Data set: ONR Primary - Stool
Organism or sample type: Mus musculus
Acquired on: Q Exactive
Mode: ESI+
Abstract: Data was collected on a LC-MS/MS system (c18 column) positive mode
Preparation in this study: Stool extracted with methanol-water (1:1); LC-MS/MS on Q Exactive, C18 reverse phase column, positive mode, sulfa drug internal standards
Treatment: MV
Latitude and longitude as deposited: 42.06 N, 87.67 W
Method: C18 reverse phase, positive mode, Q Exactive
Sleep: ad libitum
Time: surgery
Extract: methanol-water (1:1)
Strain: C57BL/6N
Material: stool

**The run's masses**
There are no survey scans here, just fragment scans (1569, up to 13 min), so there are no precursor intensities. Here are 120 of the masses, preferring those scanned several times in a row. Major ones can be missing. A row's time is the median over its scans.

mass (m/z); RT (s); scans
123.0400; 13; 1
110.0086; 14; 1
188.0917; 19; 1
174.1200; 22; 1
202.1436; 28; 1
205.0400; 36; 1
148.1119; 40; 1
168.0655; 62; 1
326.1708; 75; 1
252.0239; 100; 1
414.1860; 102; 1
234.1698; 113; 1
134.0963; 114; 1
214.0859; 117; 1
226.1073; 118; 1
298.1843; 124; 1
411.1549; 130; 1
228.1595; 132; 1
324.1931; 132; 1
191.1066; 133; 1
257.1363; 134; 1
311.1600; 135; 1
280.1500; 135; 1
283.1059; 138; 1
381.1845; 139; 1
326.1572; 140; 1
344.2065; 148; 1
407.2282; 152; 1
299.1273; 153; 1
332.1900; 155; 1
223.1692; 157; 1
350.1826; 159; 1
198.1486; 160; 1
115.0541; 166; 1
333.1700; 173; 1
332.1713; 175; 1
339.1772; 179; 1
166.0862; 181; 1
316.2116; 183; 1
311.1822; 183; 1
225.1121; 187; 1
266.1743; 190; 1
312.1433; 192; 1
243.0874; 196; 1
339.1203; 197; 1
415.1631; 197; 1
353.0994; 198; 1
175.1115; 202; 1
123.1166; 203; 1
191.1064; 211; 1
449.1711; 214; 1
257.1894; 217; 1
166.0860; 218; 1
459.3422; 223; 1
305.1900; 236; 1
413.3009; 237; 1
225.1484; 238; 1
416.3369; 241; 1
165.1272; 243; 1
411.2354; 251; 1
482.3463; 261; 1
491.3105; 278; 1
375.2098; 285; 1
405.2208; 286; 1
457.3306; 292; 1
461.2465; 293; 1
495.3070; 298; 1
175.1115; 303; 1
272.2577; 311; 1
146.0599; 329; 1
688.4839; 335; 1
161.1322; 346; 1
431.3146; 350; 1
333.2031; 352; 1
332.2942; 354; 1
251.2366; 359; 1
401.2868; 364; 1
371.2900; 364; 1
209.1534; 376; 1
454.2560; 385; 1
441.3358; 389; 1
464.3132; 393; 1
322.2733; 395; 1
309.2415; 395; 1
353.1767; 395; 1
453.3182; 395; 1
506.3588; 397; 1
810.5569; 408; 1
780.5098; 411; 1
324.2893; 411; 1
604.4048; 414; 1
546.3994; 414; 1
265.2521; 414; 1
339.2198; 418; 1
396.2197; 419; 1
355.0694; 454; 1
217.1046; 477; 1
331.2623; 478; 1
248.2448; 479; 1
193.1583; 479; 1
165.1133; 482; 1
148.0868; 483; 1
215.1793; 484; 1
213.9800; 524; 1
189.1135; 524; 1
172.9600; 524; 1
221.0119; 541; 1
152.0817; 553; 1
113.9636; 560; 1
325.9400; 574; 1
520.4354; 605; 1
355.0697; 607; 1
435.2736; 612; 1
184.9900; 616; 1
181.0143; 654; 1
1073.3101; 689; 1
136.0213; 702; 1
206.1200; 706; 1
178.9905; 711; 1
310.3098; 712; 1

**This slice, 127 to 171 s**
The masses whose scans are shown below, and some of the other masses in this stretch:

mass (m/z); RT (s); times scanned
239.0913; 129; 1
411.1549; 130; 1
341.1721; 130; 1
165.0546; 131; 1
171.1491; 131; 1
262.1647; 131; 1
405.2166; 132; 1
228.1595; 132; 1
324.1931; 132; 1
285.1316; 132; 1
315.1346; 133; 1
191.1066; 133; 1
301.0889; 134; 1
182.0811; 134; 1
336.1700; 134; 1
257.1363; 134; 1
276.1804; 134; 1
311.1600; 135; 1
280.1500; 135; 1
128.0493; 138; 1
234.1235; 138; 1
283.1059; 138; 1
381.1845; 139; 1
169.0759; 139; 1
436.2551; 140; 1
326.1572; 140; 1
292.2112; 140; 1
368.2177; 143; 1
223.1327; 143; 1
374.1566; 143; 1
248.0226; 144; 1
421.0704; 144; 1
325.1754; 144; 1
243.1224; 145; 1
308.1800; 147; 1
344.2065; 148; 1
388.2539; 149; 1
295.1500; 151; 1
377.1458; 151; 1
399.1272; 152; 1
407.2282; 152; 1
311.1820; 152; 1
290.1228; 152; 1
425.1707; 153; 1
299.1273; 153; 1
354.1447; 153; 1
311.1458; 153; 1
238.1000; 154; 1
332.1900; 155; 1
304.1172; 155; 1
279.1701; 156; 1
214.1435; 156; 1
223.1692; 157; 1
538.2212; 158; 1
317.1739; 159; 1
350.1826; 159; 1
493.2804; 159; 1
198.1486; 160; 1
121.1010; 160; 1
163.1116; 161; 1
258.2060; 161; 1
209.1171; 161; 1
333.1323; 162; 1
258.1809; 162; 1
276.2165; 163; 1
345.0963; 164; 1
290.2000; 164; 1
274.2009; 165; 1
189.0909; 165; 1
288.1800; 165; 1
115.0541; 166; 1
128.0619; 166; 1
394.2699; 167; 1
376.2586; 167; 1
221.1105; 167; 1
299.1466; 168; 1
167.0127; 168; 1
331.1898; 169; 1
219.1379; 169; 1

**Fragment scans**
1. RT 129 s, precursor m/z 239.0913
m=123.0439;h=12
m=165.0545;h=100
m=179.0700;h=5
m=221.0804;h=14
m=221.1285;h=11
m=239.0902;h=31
C12H15O5+; most likely C12H14O5 as [M+H]+. No structure assigned. This scan alone may not settle the call.
Assigned peaks: 123.0439 = C7H7O2+; 165.0545 = C9H9O3+; 179.0700 = C10H11O3+; 221.0804 = C12H13O4+; 239.0902 = C12H15O5+ precursor

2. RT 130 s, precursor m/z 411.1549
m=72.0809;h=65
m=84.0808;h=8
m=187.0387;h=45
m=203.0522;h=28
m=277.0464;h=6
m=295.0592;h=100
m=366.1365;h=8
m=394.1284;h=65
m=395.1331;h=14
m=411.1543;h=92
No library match. Tentative formulas, best first: C22H23N2O6+, score 0.89; C14H27N4O8S+, score 0.09. Assuming C22H23N2O6+: fragment formulas: 394.1284 C22H20NO6+, 295.0592 C17H11O5+, 277.0464 C12H9N2O6+, 187.0387 C11H7O3+, 84.0808 C5H10N+, 72.0809 C4H10N+. Neutral losses: NH3 to 394.1284.

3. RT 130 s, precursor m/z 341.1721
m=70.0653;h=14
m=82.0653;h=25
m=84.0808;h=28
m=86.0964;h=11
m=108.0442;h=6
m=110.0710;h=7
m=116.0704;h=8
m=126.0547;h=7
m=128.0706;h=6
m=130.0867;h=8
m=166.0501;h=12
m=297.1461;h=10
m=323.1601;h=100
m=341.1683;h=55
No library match. Tentative formulas, best first: C17H21N6O2+, score 0.72. The first would be C17H20N6O2 as [M+H]+. Assuming C17H21N6O2+: assigned product ions: 323.1601 C17H19N6O+, 297.1461 C15H17N6O+, 130.0867 C6H12NO2+, 128.0706 C6H10NO2+, 126.0547 C6H8NO2+, 116.0704 C5H10NO2+, 110.0710 C5H8N3+, 108.0442 C6H6NO+, 86.0964 C5H12N+, 84.0808 C5H10N+, 82.0653 C5H8N+, 70.0653 C4H8N+.

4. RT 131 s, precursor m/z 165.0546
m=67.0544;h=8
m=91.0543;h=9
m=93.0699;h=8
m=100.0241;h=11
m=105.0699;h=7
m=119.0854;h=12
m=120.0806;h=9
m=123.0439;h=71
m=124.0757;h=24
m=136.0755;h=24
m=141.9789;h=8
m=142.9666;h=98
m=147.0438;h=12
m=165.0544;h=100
Ion formula C9H9O3+; adduct and structure open.

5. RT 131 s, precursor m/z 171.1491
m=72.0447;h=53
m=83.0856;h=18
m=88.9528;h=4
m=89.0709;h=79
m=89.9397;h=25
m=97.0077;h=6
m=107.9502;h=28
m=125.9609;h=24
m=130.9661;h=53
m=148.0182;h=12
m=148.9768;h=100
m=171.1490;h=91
Ion formula probably C9H19N2O+.

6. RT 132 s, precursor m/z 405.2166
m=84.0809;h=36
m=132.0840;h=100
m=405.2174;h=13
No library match. Tentative formulas, best first: C17H33N4O5S+, score 0.08. Fragments with one fitting formula: 84.0809 C5H10N+. Often a marker: 84.0809 (lysine or pipecolate immonium); isomers are possible.

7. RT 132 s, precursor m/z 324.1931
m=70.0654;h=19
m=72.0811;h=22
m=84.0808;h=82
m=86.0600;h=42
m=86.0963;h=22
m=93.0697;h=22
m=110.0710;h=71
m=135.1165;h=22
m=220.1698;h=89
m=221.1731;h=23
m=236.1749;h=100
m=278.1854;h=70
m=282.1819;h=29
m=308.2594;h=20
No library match. No formula scored well. Neutral losses: C2H2O to 282.1819. Fragments with one fitting formula: 135.1165 C10H15+, 110.0710 C5H8N3+, 93.0697 C7H9+, 86.0963 C5H12N+, 86.0600 C4H8NO+, 84.0808 C5H10N+, 72.0811 C4H10N+, 70.0654 C4H8N+. Often a marker: 110.0710 (histidine immonium), 86.0963 (leucine or isoleucine immonium), 84.0808 (lysine or pipecolate immonium); isomers are possible.

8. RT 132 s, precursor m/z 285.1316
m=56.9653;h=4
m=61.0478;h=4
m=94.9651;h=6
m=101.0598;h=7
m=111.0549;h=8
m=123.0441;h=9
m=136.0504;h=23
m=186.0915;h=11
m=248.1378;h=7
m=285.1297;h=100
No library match. No formula scored well. Fragments with one fitting formula: 123.0441 C7H7O2+, 111.0549 C5H7N2O+, 101.0598 C5H9O2+.

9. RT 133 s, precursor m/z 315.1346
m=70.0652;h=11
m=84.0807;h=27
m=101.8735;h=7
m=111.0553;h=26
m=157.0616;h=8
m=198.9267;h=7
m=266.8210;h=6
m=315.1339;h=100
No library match. No formula scored well. Fragments with one fitting formula: 111.0553 C5H7N2O+, 84.0807 C5H10N+, 70.0652 C4H8N+. Often a marker: 84.0807 (lysine or pipecolate immonium), 70.0652 (proline immonium); isomers are possible.

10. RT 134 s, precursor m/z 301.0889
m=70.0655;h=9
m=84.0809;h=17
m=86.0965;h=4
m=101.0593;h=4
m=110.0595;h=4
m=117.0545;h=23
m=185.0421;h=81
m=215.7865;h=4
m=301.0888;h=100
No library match. No formula scored well. Fragments with one fitting formula: 117.0545 C5H9O3+, 86.0965 C5H12N+, 84.0809 C5H10N+, 70.0655 C4H8N+. Often a marker: 84.0809 (lysine or pipecolate immonium); isomers are possible.

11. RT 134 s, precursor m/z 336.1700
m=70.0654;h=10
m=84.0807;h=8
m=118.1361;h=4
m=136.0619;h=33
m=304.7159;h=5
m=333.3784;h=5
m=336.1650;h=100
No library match. No formula scored well. Fragments with one fitting formula: 84.0807 C5H10N+, 70.0654 C4H8N+. Often a marker: 84.0807 (lysine or pipecolate immonium), 70.0654 (proline immonium); isomers are possible.

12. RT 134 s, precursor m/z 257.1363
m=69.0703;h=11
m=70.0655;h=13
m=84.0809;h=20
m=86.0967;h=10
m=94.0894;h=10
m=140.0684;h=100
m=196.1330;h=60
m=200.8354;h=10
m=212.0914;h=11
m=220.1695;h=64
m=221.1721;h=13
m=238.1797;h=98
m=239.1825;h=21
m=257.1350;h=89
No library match. No formula scored well. Fragments with one fitting formula: 86.0967 C5H12N+, 84.0809 C5H10N+, 70.0655 C4H8N+, 69.0703 C5H9+. Often a marker: 84.0809 (lysine or pipecolate immonium); isomers are possible.

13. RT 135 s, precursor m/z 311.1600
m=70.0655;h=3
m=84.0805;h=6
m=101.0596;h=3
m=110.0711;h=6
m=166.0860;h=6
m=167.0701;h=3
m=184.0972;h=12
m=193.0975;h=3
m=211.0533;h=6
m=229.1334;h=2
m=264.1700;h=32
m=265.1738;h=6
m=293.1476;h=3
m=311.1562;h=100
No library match. No formula scored well. Fragments with one fitting formula: 110.0711 C5H8N3+, 101.0596 C5H9O2+, 84.0805 C5H10N+, 70.0655 C4H8N+. Often a marker: 110.0711 (histidine immonium), 84.0805 (lysine or pipecolate immonium); isomers are possible.

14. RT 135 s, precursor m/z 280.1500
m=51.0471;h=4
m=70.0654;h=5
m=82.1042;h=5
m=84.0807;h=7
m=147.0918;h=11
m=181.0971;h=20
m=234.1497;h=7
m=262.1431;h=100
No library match. No formula scored well. Fragments with one fitting formula: 84.0807 C5H10N+.

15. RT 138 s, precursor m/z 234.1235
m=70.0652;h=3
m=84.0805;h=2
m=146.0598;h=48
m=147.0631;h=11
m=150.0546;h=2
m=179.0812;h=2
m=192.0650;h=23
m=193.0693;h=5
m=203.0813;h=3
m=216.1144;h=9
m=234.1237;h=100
Ion formula probably C12H16N3O2+. This scan alone may not settle the call.
Assigned peaks: 70.0652 = C4H8N+; 84.0805 = C5H10N+; 146.0598 = C9H8NO+; 150.0546 = C8H8NO2+; 179.0812 = C9H11N2O2+; 203.0813 = C11H11N2O2+; 234.1237 = C12H16N3O2+ precursor

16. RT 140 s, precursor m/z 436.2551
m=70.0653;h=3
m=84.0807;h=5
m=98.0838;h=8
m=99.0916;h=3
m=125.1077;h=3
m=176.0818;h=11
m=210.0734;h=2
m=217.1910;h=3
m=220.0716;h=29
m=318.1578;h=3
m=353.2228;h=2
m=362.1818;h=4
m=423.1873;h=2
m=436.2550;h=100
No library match. No formula scored well. Fragments with one fitting formula: 125.1077 C7H13N2+, 99.0916 C5H11N2+, 84.0807 C5H10N+, 70.0653 C4H8N+. Often a marker: 84.0807 (lysine or pipecolate immonium); isomers are possible.

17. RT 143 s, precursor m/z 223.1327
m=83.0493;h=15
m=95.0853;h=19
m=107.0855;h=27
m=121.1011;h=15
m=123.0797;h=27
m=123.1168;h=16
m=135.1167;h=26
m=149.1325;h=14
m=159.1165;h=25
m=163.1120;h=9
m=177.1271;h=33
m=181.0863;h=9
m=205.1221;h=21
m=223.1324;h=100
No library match. No formula scored well. Neutral losses: H2O to 205.1221, CH2O2 to 177.1271, CH2O2 + H2O to 159.1165, C2H2O3 to 149.1325. Fragments with one fitting formula: 163.1120 C11H15O+, 159.1165 C12H15+, 149.1325 C11H17+, 135.1167 C10H15+, 123.1168 C9H15+, 121.1011 C9H13+, 107.0855 C8H11+, 95.0853 C7H11+, 83.0493 C5H7O+.

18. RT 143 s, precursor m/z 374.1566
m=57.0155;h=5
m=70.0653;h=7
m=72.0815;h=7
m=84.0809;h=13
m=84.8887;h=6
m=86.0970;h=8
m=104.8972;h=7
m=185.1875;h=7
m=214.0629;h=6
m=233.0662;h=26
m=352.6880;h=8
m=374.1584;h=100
Ion formula probably C18H25NNaO6+. This scan alone may not settle the call.
Assigned peaks: 70.0653 = C4H8N+; 72.0815 = C4H10N+; 84.0809 = C5H10N+; 86.0970 = C5H12N+; 233.0662 = C10H12NNaO4+•; 374.1584 = C18H25NNaO6+ precursor
Structure candidates for C18H25NO6 [M+Na]+, most likely first: 0.21 Retrorsine, CC=C1CC(C)C(O)(CO)C(=O)OCC2=CCN3CCC(OC1=O)C23; 0.09 Jacobine, CC1CC2(OC2C)C(=O)OC2CCN3CC=C(COC(=O)C1(C)O)C23; 0.03 O=C(O)CCCCCCCC(=O)NC(Cc1ccc(O)cc1)C(=O)O (in silico); 0.67 other

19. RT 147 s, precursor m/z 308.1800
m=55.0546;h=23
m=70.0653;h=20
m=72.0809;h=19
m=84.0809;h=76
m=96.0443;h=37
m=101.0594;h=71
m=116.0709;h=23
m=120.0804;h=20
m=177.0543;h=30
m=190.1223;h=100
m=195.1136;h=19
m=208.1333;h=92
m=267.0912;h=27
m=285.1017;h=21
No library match. No formula scored well. Fragments with one fitting formula: 120.0804 C8H10N+, 116.0709 C5H10NO2+, 96.0443 C5H6NO+, 84.0809 C5H10N+, 72.0809 C4H10N+, 70.0653 C4H8N+, 55.0546 C4H7+. Often a marker: 120.0804 (phenylalanine immonium), 84.0809 (lysine or pipecolate immonium), 70.0653 (proline immonium); isomers are possible.

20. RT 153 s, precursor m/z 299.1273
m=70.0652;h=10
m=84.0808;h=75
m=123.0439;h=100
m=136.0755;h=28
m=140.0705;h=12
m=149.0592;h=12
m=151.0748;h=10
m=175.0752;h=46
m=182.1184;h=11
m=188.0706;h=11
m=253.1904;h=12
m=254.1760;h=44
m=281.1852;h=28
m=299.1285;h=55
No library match. No formula scored well. Fragments with one fitting formula: 140.0705 C7H10NO2+, 136.0755 C8H10NO+, 123.0439 C7H7O2+, 84.0808 C5H10N+, 70.0652 C4H8N+. Often a marker: 136.0755 (tyrosine immonium), 84.0808 (lysine or pipecolate immonium); isomers are possible.

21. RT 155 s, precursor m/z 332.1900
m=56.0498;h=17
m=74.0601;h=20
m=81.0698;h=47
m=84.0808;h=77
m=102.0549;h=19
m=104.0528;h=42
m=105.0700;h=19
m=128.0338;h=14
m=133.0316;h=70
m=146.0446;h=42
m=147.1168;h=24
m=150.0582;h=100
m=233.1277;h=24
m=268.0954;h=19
C16H30NO4S+; most likely C16H29NO4S as [M+H]+. No structure assigned.
Assigned peaks: 56.0498 = C3H6N+; 74.0601 = C3H8NO+; 81.0698 = C6H9+; 84.0808 = C5H10N+; 102.0549 = C4H8NO2+; 104.0528 = C4H10NS+; 105.0700 = C8H9+; 128.0338 = C5H6NO3+; 133.0316 = C5H9O2S+; 146.0446 = C5H8NO4+; 147.1168 = C11H15+; 150.0582 = C5H12NO2S+

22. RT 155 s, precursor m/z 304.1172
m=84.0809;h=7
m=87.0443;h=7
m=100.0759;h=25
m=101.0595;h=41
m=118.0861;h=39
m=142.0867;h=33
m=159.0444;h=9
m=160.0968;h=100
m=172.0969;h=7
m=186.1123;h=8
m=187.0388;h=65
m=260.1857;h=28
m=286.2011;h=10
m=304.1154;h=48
Ion formula probably C16H18NO5+. Another ion of the same compound would help confirm this.
Assigned peaks: 84.0809 = C5H10N+; 87.0443 = C4H7O2+; 100.0759 = C5H10NO+; 101.0595 = C5H9O2+; 118.0861 = C5H12NO2+; 142.0867 = C7H12NO2+; 159.0444 = C10H7O2+; 172.0969 = C8H14NO3+; 187.0388 = C11H7O3+; 304.1154 = C16H18NO5+ precursor

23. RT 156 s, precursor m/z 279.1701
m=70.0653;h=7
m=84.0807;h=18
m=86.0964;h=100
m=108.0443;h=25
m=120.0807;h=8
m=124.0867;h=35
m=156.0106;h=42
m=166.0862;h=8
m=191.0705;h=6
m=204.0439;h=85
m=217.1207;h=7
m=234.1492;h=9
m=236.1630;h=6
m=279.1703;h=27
C15H23N2O3+; most likely C15H22N2O3 as [M+H]+. No structure assigned.

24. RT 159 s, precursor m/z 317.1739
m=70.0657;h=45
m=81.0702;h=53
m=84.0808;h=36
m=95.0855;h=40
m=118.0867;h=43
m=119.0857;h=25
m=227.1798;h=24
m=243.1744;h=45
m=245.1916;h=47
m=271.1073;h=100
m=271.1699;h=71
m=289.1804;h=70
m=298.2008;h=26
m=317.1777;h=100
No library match. No formula scored well. Neutral losses: CO to 289.1804, C2H2O3 to 243.1744. Fragments with one fitting formula: 119.0857 C9H11+, 118.0867 C5H12NO2+, 95.0855 C7H11+, 84.0808 C5H10N+, 81.0702 C6H9+, 70.0657 C4H8N+. Often a marker: 84.0808 (lysine or pipecolate immonium), 70.0657 (proline immonium); isomers are possible.

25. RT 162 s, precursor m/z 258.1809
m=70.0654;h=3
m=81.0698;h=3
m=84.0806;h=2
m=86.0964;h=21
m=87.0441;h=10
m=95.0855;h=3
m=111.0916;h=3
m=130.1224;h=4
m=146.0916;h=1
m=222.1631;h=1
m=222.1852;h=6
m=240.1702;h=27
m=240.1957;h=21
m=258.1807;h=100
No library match. No formula scored well. Neutral losses: H2O to 240.1702. Fragments with one fitting formula: 130.1224 C7H16NO+, 111.0916 C6H11N2+, 95.0855 C7H11+, 87.0441 C4H7O2+, 86.0964 C5H12N+, 84.0806 C5H10N+, 81.0698 C6H9+, 70.0654 C4H8N+. Often a marker: 86.0964 (leucine or isoleucine immonium); isomers are possible.

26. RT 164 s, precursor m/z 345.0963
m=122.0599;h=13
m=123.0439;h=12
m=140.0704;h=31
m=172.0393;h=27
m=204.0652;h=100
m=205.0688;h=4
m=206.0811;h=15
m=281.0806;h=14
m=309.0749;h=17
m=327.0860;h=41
Ion formula probably C18H17O7+. Another ion of the same compound would help confirm this. Much of the strong signal is not assigned to this ion.

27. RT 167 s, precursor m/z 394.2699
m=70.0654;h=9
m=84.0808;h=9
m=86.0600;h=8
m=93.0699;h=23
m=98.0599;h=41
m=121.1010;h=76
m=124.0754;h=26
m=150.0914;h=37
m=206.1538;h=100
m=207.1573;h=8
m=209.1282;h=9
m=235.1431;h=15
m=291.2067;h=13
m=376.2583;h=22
Ion formula probably C21H36N3O4+.
Assigned peaks: 70.0654 = C4H8N+; 84.0808 = C5H10N+; 86.0600 = C4H8NO+; 93.0699 = C7H9+; 98.0599 = C5H8NO+; 121.1010 = C9H13+; 124.0754 = C7H10NO+; 150.0914 = C9H12NO+; 206.1538 = C13H20NO+; 209.1282 = C11H17N2O2+; 235.1431 = C13H19N2O2+; 291.2067 = C17H27N2O2+; 376.2583 = C21H34N3O3+

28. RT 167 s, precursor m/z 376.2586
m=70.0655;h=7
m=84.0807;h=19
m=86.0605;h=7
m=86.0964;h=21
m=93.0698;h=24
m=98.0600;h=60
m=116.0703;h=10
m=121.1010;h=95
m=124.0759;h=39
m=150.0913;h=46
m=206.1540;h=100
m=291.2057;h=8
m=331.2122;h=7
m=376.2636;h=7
Ion formula probably C21H34N3O3+. Another ion of the same compound would help confirm this.
Assigned peaks: 70.0655 = C4H8N+; 84.0807 = C5H10N+; 86.0605 = C4H8NO+; 86.0964 = C5H12N+; 93.0698 = C7H9+; 98.0600 = C5H8NO+; 116.0703 = C5H10NO2+; 121.1010 = C9H13+; 124.0759 = C7H10NO+; 150.0913 = C9H12NO+; 206.1540 = C13H20NO+; 291.2057 = C17H27N2O2+

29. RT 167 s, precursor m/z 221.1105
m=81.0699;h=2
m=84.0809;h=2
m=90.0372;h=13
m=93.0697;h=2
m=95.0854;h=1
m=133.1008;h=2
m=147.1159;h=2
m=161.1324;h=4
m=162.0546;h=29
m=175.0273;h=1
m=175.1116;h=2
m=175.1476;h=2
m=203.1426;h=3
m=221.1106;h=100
Ion formula C12H17N2S+; adduct and structure open.

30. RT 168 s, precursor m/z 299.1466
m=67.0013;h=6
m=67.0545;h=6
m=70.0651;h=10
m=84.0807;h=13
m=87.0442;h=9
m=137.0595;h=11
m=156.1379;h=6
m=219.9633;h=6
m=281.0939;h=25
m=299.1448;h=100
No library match. No formula scored well. Fragments with one fitting formula: 87.0442 C4H7O2+, 84.0807 C5H10N+, 70.0651 C4H8N+, 67.0545 C5H7+. Often a marker: 84.0807 (lysine or pipecolate immonium), 70.0651 (proline immonium); isomers are possible.

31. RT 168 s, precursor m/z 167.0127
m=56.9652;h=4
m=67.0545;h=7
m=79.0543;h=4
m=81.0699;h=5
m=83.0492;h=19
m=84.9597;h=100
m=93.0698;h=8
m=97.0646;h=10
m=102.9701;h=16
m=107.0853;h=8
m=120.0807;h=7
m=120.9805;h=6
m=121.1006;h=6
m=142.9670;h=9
Probably not a sample metabolite as such: calcium adduct ion, CaC5H7N2O2+. This scan alone may not settle the call.

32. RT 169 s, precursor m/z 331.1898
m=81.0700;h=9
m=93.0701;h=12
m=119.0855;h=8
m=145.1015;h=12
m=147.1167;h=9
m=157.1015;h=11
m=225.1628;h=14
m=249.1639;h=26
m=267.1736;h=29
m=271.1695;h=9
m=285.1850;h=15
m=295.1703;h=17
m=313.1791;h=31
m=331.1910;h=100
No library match. No formula scored well. Neutral losses: H2O to 313.1791, CH2O2 to 285.1850, C2H4O2 to 271.1695, CH2O2 + H2O to 267.1736. Fragments with one fitting formula: 157.1015 C12H13+, 147.1167 C11H15+, 145.1015 C11H13+, 119.0855 C9H11+, 93.0701 C7H9+, 81.0700 C6H9+.

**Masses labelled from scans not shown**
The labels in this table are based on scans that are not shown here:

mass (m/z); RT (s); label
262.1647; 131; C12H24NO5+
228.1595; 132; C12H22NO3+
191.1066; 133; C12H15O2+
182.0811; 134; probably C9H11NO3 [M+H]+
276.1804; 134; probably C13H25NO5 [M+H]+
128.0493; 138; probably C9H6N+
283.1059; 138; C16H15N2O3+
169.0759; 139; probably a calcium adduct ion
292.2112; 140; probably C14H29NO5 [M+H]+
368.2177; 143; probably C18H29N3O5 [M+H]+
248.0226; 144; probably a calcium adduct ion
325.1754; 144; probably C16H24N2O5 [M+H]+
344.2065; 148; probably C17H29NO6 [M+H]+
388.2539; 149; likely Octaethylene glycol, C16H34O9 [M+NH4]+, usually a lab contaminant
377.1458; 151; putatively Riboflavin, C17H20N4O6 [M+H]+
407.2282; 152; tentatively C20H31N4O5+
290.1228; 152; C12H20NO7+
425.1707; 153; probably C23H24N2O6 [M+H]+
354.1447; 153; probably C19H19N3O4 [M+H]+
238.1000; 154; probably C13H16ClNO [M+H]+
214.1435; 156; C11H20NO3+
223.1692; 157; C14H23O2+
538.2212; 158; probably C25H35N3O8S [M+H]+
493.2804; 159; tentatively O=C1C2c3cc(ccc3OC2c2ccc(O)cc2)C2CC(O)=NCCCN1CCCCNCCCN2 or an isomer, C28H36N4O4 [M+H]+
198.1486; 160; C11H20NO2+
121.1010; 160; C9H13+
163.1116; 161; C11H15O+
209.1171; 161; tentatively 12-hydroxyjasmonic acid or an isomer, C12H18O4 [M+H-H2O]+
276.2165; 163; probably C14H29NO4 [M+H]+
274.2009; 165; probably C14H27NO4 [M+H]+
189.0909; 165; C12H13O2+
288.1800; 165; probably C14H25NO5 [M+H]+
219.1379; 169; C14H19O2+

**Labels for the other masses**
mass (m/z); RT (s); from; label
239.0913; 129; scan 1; probably C12H14O5 [M+H]+
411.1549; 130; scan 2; unknown
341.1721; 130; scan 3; unknown
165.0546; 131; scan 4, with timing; probably [M+H-NH3]+ of the molecule that gives 182.0811 (C9H11NO3)
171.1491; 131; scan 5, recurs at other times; tentatively C9H19N2O+ (perhaps background, or a peak's tail)
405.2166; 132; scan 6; unknown
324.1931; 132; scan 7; unknown
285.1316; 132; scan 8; unknown
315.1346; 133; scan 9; unknown
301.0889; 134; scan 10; unknown
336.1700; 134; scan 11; unknown
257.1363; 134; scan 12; unknown
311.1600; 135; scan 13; unknown
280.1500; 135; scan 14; unknown
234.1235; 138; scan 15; tentatively C12H16N3O2+
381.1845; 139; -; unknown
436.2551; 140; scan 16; unknown
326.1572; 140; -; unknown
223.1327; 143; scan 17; unknown
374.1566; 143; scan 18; tentatively C18H25NNaO6+
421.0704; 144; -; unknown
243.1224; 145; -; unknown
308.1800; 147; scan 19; unknown
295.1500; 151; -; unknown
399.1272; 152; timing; probably [M+Na]+ of the molecule that gives 377.1458 (putatively Riboflavin)
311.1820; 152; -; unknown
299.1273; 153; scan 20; unknown
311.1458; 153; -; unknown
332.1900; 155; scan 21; probably C16H29NO4S [M+H]+
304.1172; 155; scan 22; tentatively C16H18NO5+
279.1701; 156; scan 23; probably C15H22N2O3 [M+H]+
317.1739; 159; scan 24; unknown
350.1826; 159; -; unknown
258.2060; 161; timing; probably [M+H-H2O]+ of the molecule that gives 276.2165 (C14H29NO4)
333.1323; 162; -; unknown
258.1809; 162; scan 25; unknown
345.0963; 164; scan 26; tentatively C18H17O7+ (the spectrum may be mixed)
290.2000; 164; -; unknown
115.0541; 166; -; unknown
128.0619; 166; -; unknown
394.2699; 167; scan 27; tentatively C21H36N3O4+
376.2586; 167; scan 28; tentatively C21H34N3O3+
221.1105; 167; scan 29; probably C12H17N2S+
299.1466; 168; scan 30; unknown
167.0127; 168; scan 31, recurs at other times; probably a calcium adduct ion (perhaps background, or a peak's tail)
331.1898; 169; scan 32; unknown

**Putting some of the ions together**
- At 134 s, 2 masses probably come from one molecule, C9H11NO3: 182.0811 [M+H]+ and 165.0546 [M+H-NH3]+.
- At 151 s, 2 masses probably come from one molecule, putatively Riboflavin (C17H20N4O6): 377.1458 [M+H]+ and 399.1272 [M+Na]+.
- At 163 s, 2 masses probably come from one molecule, C14H29NO4: 276.2165 [M+H]+ and 258.2060 [M+H-H2O]+.